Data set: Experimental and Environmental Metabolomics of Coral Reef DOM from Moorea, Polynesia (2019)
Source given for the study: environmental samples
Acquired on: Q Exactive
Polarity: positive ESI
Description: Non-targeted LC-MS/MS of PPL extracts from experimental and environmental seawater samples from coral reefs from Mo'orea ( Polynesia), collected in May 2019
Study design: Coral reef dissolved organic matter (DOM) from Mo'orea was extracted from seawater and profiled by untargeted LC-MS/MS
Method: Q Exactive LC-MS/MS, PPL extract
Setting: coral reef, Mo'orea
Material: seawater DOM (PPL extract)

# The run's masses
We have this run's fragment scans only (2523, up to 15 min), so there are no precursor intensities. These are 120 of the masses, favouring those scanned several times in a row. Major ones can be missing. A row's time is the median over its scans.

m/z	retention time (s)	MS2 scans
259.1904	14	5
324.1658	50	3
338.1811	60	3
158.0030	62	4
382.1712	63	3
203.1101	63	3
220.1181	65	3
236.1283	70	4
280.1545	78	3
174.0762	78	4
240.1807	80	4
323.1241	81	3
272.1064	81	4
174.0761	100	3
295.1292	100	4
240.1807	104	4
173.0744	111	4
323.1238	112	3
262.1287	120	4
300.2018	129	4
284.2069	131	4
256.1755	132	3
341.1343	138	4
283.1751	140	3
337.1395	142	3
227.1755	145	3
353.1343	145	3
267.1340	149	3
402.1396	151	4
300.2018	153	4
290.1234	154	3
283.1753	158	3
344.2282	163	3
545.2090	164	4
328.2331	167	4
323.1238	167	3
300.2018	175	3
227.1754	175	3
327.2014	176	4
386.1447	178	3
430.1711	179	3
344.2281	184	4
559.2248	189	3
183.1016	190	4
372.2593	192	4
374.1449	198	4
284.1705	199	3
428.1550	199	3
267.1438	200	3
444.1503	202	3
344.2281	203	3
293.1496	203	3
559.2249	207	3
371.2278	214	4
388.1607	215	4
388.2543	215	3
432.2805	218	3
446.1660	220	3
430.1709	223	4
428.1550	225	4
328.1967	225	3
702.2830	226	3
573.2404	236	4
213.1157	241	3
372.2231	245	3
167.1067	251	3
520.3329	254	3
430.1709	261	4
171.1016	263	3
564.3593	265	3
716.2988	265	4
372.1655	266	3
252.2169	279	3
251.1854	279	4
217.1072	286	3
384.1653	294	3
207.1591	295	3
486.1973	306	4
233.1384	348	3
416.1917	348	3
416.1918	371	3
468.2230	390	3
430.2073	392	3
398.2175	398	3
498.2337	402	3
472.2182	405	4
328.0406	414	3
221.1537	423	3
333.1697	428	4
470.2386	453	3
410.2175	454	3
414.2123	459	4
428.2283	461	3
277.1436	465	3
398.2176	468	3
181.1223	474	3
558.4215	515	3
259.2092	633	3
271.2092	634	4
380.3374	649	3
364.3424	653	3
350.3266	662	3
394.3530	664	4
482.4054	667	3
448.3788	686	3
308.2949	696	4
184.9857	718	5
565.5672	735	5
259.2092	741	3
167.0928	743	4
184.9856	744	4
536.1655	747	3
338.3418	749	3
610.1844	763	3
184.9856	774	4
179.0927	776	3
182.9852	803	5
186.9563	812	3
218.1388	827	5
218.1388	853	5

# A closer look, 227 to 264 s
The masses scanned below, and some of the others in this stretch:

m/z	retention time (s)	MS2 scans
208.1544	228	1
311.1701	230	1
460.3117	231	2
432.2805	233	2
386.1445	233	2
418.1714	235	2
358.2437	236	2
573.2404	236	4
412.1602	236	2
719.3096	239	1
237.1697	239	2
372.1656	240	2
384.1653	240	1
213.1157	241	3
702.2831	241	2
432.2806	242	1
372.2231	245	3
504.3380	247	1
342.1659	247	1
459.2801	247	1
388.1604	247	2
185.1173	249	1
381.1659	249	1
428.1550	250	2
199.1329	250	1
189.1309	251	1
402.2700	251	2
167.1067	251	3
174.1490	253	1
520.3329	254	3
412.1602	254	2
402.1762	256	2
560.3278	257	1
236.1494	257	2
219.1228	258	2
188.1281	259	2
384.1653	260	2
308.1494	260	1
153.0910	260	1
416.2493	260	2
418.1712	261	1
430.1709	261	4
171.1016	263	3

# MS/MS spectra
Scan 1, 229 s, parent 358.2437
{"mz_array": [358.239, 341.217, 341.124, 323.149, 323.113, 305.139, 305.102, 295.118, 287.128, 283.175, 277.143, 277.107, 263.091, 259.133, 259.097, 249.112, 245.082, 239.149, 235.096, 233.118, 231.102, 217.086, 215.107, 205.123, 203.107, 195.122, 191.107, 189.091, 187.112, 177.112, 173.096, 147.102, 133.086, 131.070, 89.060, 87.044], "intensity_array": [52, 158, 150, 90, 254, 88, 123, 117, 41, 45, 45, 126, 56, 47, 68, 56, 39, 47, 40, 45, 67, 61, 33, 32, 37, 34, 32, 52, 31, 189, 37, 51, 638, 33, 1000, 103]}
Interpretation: Ion C15H36NO8+, likely [M+NH4]+ of C15H32O8; structure open.
Annotated peaks: 87.044 C4H7O2+ | 89.060 C4H9O2+ | 133.086 C6H13O3+ | 147.102 C7H15O3+ | 177.112 C8H17O4+ | 189.091 C12H13O2+ | 239.149 C10H23O6+ loss of C5H13NO2 | 283.175 C12H27O7+ loss of C3H9NO | 341.217 C15H33O8+ loss of NH3
Candidates for C15H32O8 [M+NH4]+, with the chance of each: COCCOCCOCCOCCOCCOCCOCCO (8%) | OCCCOCCOCCOCCOCCOCCOCCO (5%) | other (87%)

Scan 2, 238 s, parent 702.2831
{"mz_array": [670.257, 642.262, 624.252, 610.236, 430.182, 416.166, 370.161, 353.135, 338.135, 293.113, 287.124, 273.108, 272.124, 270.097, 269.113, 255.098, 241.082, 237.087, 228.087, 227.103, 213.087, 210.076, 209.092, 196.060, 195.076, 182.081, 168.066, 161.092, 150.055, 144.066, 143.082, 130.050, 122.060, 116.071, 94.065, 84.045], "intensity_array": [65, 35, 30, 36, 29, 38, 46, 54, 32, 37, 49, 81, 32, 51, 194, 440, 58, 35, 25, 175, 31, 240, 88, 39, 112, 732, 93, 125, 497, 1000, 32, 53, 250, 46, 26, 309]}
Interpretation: Best ion formula, uncertain: C29H44N5O15+.
Annotated peaks: 84.045 C4H6NO+ | 116.071 C5H10NO2+ | 122.060 C7H8NO+ | 130.050 C5H8NO3+ | 144.066 C6H10NO3+ | 150.055 C8H8NO2+ | 161.092 C6H13N2O3+ | 168.066 C8H10NO3+ | 182.081 C9H12NO3+ | 195.076 C9H11N2O3+ | 209.092 C10H13N2O3+ | 210.076 C10H12NO4+ | 227.103 C10H15N2O4+ | 241.082 C10H13N2O5+ | 255.098 C11H15N2O5+ | 269.113 C12H17N2O5+ | 270.097 C12H16NO6+ | 273.108 C11H17N2O6+ | 287.124 C12H19N2O6+ | 353.135 C16H21N2O7+ | 370.161 C16H24N3O7+ | 670.257 C28H40N5O14+ loss of CH4O

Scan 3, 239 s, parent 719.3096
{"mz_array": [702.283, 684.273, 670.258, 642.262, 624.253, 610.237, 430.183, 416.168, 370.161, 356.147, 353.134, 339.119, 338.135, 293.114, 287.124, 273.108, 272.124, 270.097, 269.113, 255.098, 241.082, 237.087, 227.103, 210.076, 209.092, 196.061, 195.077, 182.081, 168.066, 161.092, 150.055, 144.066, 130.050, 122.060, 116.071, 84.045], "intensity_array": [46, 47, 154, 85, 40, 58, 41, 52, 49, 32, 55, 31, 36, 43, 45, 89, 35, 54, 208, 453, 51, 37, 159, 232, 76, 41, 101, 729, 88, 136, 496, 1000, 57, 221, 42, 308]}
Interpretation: Best ion formula, uncertain: C29H47N6O15+.
Annotated peaks: 84.045 C4H6NO+ | 116.071 C5H10NO2+ | 122.060 C7H8NO+ | 130.050 C5H8NO3+ | 144.066 C6H10NO3+ | 150.055 C8H8NO2+ | 161.092 C6H13N2O3+ | 168.066 C8H10NO3+ | 182.081 C9H12NO3+ | 195.077 C9H11N2O3+ | 196.061 C9H10NO4+ | 209.092 C10H13N2O3+ | 210.076 C10H12NO4+ | 227.103 C10H15N2O4+ | 241.082 C10H13N2O5+ | 255.098 C11H15N2O5+ | 269.113 C12H17N2O5+ | 270.097 C12H16NO6+ | 273.108 C11H17N2O6+ | 287.124 C12H19N2O6+ | 293.114 C14H17N2O5+ | 353.134 C16H21N2O7+ | 370.161 C16H24N3O7+ | 416.168 C17H26N3O9+ | 430.183 C18H28N3O9+ | 610.237 C26H36N5O12+ | 624.253 C27H38N5O12+ | 642.262 C27H40N5O13+ loss of C2H7NO2 | 670.258 C28H40N5O14+ | 684.273 C29H42N5O14+ loss of H2O + NH3 | 702.283 C29H44N5O15+ loss of NH3

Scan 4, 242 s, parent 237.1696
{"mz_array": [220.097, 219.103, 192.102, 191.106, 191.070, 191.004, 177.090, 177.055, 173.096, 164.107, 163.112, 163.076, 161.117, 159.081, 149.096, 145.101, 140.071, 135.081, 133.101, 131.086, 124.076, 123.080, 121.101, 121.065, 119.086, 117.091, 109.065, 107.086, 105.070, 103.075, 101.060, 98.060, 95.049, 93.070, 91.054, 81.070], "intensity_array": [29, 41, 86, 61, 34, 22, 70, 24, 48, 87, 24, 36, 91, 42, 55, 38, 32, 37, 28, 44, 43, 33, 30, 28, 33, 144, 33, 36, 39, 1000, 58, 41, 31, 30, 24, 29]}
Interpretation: Ion C11H25O5+, likely [M+H]+ of C11H24O5; structure open. Likely class: Organooxygen compounds.
Annotated peaks: 101.060 C5H9O2+ | 103.075 C5H11O2+ loss of C6H14O3 | 117.091 C6H13O2+ loss of C5H12O3 | 149.096 C10H13O+ | 161.117 C8H17O3+ loss of C3H8O2

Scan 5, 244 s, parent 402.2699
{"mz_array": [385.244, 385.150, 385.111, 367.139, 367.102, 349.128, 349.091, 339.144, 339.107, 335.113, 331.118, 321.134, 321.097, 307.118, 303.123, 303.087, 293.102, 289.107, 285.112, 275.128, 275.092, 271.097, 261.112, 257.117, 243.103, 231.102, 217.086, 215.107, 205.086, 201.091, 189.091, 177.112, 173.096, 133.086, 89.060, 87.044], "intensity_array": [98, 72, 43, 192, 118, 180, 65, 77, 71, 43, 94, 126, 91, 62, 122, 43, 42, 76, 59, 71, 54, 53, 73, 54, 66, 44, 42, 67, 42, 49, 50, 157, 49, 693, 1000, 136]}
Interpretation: Ion C17H40NO9+, likely [M+NH4]+ of C17H36O9; structure open. Likely class: Organooxygen compounds.
Annotated peaks: 87.044 C4H7O2+ | 89.060 C4H9O2+ | 133.086 C6H13O3+ | 173.096 C12H13O+ | 177.112 C8H17O4+ | 189.091 C12H13O2+ | 201.091 C13H13O2+ | 205.086 C12H13O3+ | 215.107 C14H15O2+ | 385.244 C17H37O9+ loss of NH3

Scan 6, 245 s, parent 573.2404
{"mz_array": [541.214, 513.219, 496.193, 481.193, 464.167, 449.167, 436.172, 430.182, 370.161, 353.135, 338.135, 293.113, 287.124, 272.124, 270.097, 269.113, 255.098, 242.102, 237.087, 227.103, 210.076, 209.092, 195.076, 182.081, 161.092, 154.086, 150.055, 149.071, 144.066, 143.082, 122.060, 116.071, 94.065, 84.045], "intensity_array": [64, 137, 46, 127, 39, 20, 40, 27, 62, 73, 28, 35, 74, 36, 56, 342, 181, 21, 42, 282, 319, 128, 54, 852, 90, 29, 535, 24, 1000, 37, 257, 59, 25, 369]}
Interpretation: The ion is C24H37N4O12+. Likely class: Carboxylic acids and derivatives.
Annotated peaks: 84.045 C4H6NO+ | 116.071 C5H10NO2+ | 122.060 C7H8NO+ | 144.066 C6H10NO3+ | 150.055 C8H8NO2+ | 161.092 C6H13N2O3+ | 182.081 C9H12NO3+ | 195.076 C9H11N2O3+ | 209.092 C10H13N2O3+ | 210.076 C10H12NO4+ | 227.103 C10H15N2O4+ | 237.087 C11H13N2O4+ | 255.098 C11H15N2O5+ | 269.113 C12H17N2O5+ | 270.097 C12H16NO6+ | 287.124 C12H19N2O6+ | 353.135 C16H21N2O7+ | 370.161 C16H24N3O7+ | 436.172 C20H26N3O8+ loss of C4H11NO4 | 481.193 C21H29N4O9+ loss of C3H8O3 | 496.193 C22H30N3O10+ loss of C2H7NO2 | 513.219 C22H33N4O10+ loss of C2H4O2 | 541.214 C23H33N4O11+ loss of CH4O

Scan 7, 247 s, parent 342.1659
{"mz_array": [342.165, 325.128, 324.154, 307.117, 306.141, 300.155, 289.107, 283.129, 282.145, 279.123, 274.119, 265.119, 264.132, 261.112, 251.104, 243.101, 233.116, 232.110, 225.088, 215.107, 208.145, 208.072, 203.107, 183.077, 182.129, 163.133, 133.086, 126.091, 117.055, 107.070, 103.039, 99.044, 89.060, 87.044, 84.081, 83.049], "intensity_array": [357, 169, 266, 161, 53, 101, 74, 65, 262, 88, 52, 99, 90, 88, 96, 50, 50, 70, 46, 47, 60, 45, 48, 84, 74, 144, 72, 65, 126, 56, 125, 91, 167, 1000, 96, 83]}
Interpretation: Best ion formula, uncertain: C15H24N3O6+.
Annotated peaks: 83.049 C5H7O+ | 84.081 C5H10N+ | 87.044 C4H7O2+ | 89.060 C4H9O2+ | 99.044 C5H7O2+ | 103.039 C4H7O3+ | 107.070 C4H11O3+ | 117.055 C5H9O3+ | 126.091 C7H12NO+ | 133.086 C6H13O3+ | 163.133 C8H19O3+ loss of C7H5N3O3 | 182.129 C9H16N3O+ loss of C6H8O5 | 183.077 C8H11N2O3+ loss of C7H13NO3 | 203.107 C13H15O2+ loss of C2H9N3O4 | 208.072 C9H10N3O3+ loss of C6H14O3 | 208.145 C11H18N3O+ loss of C4H6O5 | 215.107 C14H15O2+ | 225.088 C10H13N2O4+ loss of C5H11NO2 | 265.119 C13H17N2O4+ loss of C2H7NO2 | 274.119 C14H16N3O3+ | 282.145 C13H20N3O4+ loss of C2H4O2 | 283.129 C13H19N2O5+ loss of C2H5NO | 300.155 C13H22N3O5+ loss of C2H2O | 342.165 C15H24N3O6+ (precursor)

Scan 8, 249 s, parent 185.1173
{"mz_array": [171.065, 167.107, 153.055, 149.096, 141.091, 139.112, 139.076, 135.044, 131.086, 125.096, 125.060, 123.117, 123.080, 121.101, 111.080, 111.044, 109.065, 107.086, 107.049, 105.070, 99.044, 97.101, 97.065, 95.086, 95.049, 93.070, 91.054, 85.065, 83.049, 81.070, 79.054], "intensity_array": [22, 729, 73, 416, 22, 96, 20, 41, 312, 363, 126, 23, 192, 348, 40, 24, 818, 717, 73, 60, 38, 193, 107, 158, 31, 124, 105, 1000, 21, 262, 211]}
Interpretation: Ion C10H17O3+, likely [M+H]+ of C10H16O3; structure open.
Annotated peaks: 79.054 C6H7+ loss of C4H10O3 | 81.070 C6H9+ loss of C4H8O3 | 85.065 C5H9O+ loss of C5H8O2 | 91.054 C7H7+ | 93.070 C7H9+ loss of C3H8O3 | 95.086 C7H11+ loss of C3H6O3 | 97.065 C6H9O+ loss of C4H8O2 | 97.101 C7H13+ loss of C3H4O3 | 105.070 C8H9+ | 107.049 C7H7O+ | 107.086 C8H11+ loss of C2H6O3 | 109.065 C7H9O+ loss of C3H8O2 | 121.101 C9H13+ loss of CH2O2 + H2O | 123.080 C8H11O+ loss of C2H6O2 | 125.060 C7H9O2+ loss of C3H8O | 125.096 C8H13O+ loss of C2H4O2 | 131.086 C10H11+ loss of 3 H2O | 139.112 C9H15O+ loss of CH2O2 | 149.096 C10H13O+ loss of 2 H2O | 167.107 C10H15O2+ loss of H2O
Candidates for C10H16O3 [M+H]+, with the chance of each: 3-isopropenyl-6-oxoheptanoic acid, C=C(C)C(CCC(C)=O)CC(=O)O (14%) | other (86%)

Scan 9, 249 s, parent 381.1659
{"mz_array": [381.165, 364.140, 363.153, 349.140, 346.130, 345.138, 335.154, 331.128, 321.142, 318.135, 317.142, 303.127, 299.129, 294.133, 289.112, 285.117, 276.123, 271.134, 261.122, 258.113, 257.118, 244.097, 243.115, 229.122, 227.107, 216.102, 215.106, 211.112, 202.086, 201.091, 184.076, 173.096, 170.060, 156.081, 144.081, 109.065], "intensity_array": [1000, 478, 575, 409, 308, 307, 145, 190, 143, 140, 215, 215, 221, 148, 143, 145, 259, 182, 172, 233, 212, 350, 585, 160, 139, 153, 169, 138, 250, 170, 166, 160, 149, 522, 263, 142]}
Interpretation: Ion C18H25N2O7+, likely [M+H]+ of C18H24N2O7; structure open.
Annotated peaks: 109.065 C7H9O+ | 144.081 C10H10N+ | 156.081 C11H10N+ | 170.060 C11H8NO+ | 173.096 C12H13O+ | 184.076 C12H10NO+ loss of C6H15NO6 | 201.091 C13H13O2+ loss of C5H12N2O5 | 202.086 C12H12NO2+ loss of C6H13NO5 | 211.112 C15H15O+ loss of C3H10N2O6 | 215.106 C14H15O2+ loss of C4H10N2O5 | 216.102 C13H14NO2+ loss of C5H11NO5 | 227.107 C15H15O2+ loss of C3H10N2O5 | 229.122 C15H17O2+ loss of C3H8N2O5 | 244.097 C14H14NO3+ loss of C4H11NO4 | 257.118 C16H17O3+ loss of C2H8N2O4 | 258.113 C15H16NO3+ loss of C3H9NO4 | 271.134 C17H19O3+ loss of CH6N2O4 | 276.123 C15H18NO4+ loss of C3H7NO3 | 294.133 C15H20NO5+ loss of C3H5NO2 | 318.135 C17H20NO5+ loss of CH5NO2 | 349.140 C17H21N2O6+ loss of CH4O | 364.140 C18H22NO7+ loss of NH3 | 381.165 C18H25N2O7+ (precursor)

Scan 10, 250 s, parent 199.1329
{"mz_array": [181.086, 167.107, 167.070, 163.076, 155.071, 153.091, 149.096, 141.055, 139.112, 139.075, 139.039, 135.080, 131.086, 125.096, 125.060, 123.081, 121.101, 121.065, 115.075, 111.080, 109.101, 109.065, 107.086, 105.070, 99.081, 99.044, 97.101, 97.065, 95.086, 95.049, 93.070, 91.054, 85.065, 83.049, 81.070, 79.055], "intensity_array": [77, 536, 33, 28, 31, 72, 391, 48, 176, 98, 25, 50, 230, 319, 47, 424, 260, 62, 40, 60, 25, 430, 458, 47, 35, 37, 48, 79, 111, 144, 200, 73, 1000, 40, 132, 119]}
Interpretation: Ion C11H19O3+, likely [M+H]+ of C11H18O3; structure open.
Annotated peaks: 79.055 C6H7+ loss of C5H12O3 | 81.070 C6H9+ loss of C5H10O3 | 83.049 C5H7O+ loss of C6H12O2 | 85.065 C5H9O+ loss of C6H10O2 | 91.054 C7H7+ | 93.070 C7H9+ loss of C4H10O3 | 95.049 C6H7O+ loss of C5H12O2 | 95.086 C7H11+ loss of C4H8O3 | 97.065 C6H9O+ loss of C5H10O2 | 97.101 C7H13+ loss of C4H6O3 | 105.070 C8H9+ | 107.086 C8H11+ loss of C3H8O3 | 109.065 C7H9O+ loss of C4H10O2 | 111.080 C7H11O+ loss of C4H8O2 | 121.065 C8H9O+ | 121.101 C9H13+ loss of C2H6O3 | 123.081 C8H11O+ loss of C3H8O2 | 125.060 C7H9O2+ loss of C4H10O | 125.096 C8H13O+ loss of C3H6O2 | 131.086 C10H11+ | 135.080 C9H11O+ | 139.075 C8H11O2+ loss of C3H8O | 139.112 C9H15O+ loss of C2H4O2 | 141.055 C7H9O3+ loss of C4H10 | 149.096 C10H13O+ | 153.091 C9H13O2+ loss of C2H6O | 167.107 C10H15O2+ loss of CH4O

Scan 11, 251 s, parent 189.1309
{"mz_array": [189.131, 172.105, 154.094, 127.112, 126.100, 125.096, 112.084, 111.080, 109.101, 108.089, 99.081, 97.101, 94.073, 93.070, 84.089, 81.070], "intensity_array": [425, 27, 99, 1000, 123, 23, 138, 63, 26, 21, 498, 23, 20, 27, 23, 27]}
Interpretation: Ion C10H21OS+, likely [M]+ of C10H21OS; structure open.
Annotated peaks: 99.081 C6H11O+ loss of C4H10S | 111.080 C7H11O+ | 127.112 C8H15O+ loss of C2H6S | 189.131 C10H21OS+ (precursor)
Candidates for C10H21OS [M]+, with the chance of each: CCCCCC(=O)CC[S+](C)C (in silico) (15%) | other (85%)

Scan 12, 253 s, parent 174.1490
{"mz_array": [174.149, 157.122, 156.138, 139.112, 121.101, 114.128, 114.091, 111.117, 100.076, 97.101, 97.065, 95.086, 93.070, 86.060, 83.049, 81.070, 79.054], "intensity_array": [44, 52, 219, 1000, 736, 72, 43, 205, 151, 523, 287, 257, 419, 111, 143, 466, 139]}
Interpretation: The ion is C9H20NO2+. Likely class: Fatty Acyls.
Annotated peaks: 79.054 C6H7+ | 81.070 C6H9+ | 83.049 C5H7O+ | 86.060 C4H8NO+ loss of C5H12O | 93.070 C7H9+ | 95.086 C7H11+ | 97.065 C6H9O+ | 97.101 C7H13+ loss of C2H7NO2 | 100.076 C5H10NO+ loss of C4H10O | 111.117 C8H15+ loss of CH5NO2 | 114.091 C6H12NO+ loss of C3H8O | 114.128 C7H16N+ loss of C2H4O2 | 121.101 C9H13+ loss of 2 H2O + NH3 | 139.112 C9H15O+ loss of H2O + NH3 | 156.138 C9H18NO+ loss of H2O | 157.122 C9H17O2+ loss of NH3 | 174.149 C9H20NO2+ (precursor)

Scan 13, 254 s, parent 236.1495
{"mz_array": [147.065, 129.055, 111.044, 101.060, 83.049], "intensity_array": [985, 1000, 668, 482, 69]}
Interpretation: The ion is C10H22NO5+.
Annotated peaks: 83.049 C5H7O+ | 101.060 C5H9O2+ loss of C5H13NO3 | 111.044 C6H7O2+ | 129.055 C6H9O3+ | 147.065 C6H11O4+ loss of C4H11NO

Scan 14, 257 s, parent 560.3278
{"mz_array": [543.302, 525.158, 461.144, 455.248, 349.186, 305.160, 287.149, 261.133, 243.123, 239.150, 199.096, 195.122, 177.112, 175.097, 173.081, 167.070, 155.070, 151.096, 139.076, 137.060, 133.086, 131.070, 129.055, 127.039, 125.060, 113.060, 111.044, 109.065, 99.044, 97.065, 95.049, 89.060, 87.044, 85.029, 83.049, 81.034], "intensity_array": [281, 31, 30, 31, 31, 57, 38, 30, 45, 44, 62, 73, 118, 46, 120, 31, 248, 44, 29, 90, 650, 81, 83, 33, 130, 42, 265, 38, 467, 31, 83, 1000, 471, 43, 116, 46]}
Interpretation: Ion C24H50NO13+, likely [M+NH4]+ of C24H46O13; structure open.
Annotated peaks: 81.034 C5H5O+ | 83.049 C5H7O+ | 85.029 C4H5O2+ | 87.044 C4H7O2+ | 89.060 C4H9O2+ | 95.049 C6H7O+ | 99.044 C5H7O2+ | 111.044 C6H7O2+ | 113.060 C6H9O2+ | 125.060 C7H9O2+ | 129.055 C6H9O3+ | 131.070 C6H11O3+ | 133.086 C6H13O3+ | 137.060 C8H9O2+ | 151.096 C6H15O4+ | 155.070 C8H11O3+ | 173.081 C8H13O4+ | 175.097 C8H15O4+ | 177.112 C8H17O4+ | 195.122 C8H19O5+ | 199.096 C10H15O4+ | 239.150 C10H23O6+ | 243.123 C12H19O5+ | 305.160 C14H25O7+ | 543.302 C24H47O13+ loss of NH3

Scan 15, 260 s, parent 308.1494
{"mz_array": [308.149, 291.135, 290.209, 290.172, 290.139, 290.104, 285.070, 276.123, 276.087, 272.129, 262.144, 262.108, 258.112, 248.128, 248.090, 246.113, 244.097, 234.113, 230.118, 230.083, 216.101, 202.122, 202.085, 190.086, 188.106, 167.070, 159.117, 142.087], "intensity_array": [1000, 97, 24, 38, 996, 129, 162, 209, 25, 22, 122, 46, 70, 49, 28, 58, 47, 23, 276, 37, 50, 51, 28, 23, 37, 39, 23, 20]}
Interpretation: Ion C16H22NO5+, likely [M+H]+ of C16H21NO5; structure open.
Annotated peaks: 202.122 C13H16NO+ loss of C3H6O4 | 216.101 C13H14NO2+ loss of C3H8O3 | 230.118 C14H16NO2+ loss of C2H6O3 | 244.097 C14H14NO3+ | 246.113 C14H16NO3+ loss of C2H6O2 | 248.128 C14H18NO3+ loss of C2H4O2 | 258.112 C15H16NO3+ | 262.108 C14H16NO4+ loss of C2H6O | 262.144 C15H20NO3+ loss of CH2O2 | 276.123 C15H18NO4+ loss of CH4O | 290.139 C16H20NO4+ loss of H2O | 308.149 C16H22NO5+ (precursor)

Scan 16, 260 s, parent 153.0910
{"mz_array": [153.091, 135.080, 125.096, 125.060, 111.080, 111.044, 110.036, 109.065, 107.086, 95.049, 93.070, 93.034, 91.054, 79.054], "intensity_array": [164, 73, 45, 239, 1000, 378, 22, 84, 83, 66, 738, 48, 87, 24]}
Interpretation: The ion is C9H13O2+.
Annotated peaks: 91.054 C7H7+ loss of C2H6O2 | 93.034 C6H5O+ loss of C3H8O | 93.070 C7H9+ loss of C2H4O2 | 95.049 C6H7O+ loss of C3H6O | 107.086 C8H11+ loss of CH2O2 | 109.065 C7H9O+ loss of C2H4O | 111.044 C6H7O2+ loss of C3H6 | 111.080 C7H11O+ loss of C2H2O | 125.060 C7H9O2+ loss of C2H4 | 125.096 C8H13O+ loss of CO | 135.080 C9H11O+ loss of H2O | 153.091 C9H13O2+ (precursor)

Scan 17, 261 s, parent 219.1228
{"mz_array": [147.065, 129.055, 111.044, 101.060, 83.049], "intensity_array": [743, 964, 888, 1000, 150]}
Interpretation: Ion C10H19O5+, likely [M+H]+ of C10H18O5; structure open.
Annotated peaks: 83.049 C5H7O+ loss of C5H12O4 | 101.060 C5H9O2+ loss of C5H10O3 | 111.044 C6H7O2+ | 129.055 C6H9O3+ loss of C4H10O2 | 147.065 C6H11O4+ loss of C4H8O
Candidates for C10H18O5 [M+H]+, with the chance of each: 6-(2-hydroxybutoxy)-6-oxohexanoic acid, CCC(O)COC(=O)CCCCC(=O)O (7%) | 6-(3-hydroxybutoxy)-6-oxohexanoic acid, CC(O)CCOC(=O)CCCCC(=O)O (6%) | AA-BD linear, O=C(O)CCCCC(=O)OCCCCO (5%) | other (82%)

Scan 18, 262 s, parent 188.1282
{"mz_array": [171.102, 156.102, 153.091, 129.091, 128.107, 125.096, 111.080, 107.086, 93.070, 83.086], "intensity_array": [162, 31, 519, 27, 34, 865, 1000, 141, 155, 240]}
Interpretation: The ion is C9H18NO3+. Likely class: Lactones.
Annotated peaks: 83.086 C6H11+ loss of C3H7NO3 | 93.070 C7H9+ | 107.086 C8H11+ | 111.080 C7H11O+ loss of C2H7NO2 | 125.096 C8H13O+ loss of CH5NO2 | 153.091 C9H13O2+ loss of H2O + NH3 | 171.102 C9H15O3+ loss of NH3

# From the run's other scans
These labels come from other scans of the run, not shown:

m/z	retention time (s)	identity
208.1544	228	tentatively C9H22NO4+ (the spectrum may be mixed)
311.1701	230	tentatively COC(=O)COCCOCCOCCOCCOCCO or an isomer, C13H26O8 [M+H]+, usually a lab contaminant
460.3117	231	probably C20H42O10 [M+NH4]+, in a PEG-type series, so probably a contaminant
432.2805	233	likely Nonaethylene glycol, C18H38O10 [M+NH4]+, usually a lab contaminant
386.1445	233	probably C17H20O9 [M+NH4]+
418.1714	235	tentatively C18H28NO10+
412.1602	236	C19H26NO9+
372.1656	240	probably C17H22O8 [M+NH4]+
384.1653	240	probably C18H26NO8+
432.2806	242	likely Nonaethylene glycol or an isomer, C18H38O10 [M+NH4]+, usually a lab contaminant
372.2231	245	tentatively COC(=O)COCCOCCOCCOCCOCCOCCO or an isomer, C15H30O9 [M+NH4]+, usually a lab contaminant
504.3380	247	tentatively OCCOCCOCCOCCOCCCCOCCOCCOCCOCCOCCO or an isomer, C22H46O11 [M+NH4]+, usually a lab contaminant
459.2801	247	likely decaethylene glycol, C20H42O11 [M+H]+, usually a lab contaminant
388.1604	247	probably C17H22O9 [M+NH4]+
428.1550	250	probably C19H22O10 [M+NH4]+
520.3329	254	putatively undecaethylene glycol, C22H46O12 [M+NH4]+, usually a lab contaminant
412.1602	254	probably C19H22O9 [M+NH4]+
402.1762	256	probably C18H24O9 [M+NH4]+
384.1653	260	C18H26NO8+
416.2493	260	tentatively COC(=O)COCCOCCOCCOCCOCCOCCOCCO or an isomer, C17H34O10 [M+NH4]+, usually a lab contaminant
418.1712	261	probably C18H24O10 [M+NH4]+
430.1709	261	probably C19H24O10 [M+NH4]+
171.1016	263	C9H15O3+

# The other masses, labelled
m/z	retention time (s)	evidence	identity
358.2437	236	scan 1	probably C15H32O8 [M+NH4]+
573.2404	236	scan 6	C24H37N4O12+
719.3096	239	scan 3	tentatively C29H47N6O15+
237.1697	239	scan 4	probably C11H24O5 [M+H]+
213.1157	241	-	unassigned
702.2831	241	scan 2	tentatively C29H44N5O15+
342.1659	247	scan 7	tentatively C15H24N3O6+
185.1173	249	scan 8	probably C10H16O3 [M+H]+
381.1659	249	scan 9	probably C18H24N2O7 [M+H]+
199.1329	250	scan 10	probably C11H18O3 [M+H]+
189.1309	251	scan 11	probably C10H21OS [M]+
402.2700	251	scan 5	probably C17H36O9 [M+NH4]+
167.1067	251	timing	probably [M+H-H2O]+ of the molecule that gives 185.1173 (C10H16O3)
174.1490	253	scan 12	C9H20NO2+
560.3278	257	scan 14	probably C24H46O13 [M+NH4]+
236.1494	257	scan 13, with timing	probably [M+NH4]+ of the molecule that gives 219.1228 (C10H18O5)
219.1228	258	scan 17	probably C10H18O5 [M+H]+
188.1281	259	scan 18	C9H18NO3+
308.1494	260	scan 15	probably C16H21NO5 [M+H]+
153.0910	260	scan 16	C9H13O2+

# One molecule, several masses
- At 249 s, 2 masses probably come from one molecule, C10H16O3: 185.1173 [M+H]+ and 167.1067 [M+H-H2O]+.
- At 258 s, 2 masses probably come from one molecule, C10H18O5: 219.1228 [M+H]+ and 236.1494 [M+NH4]+.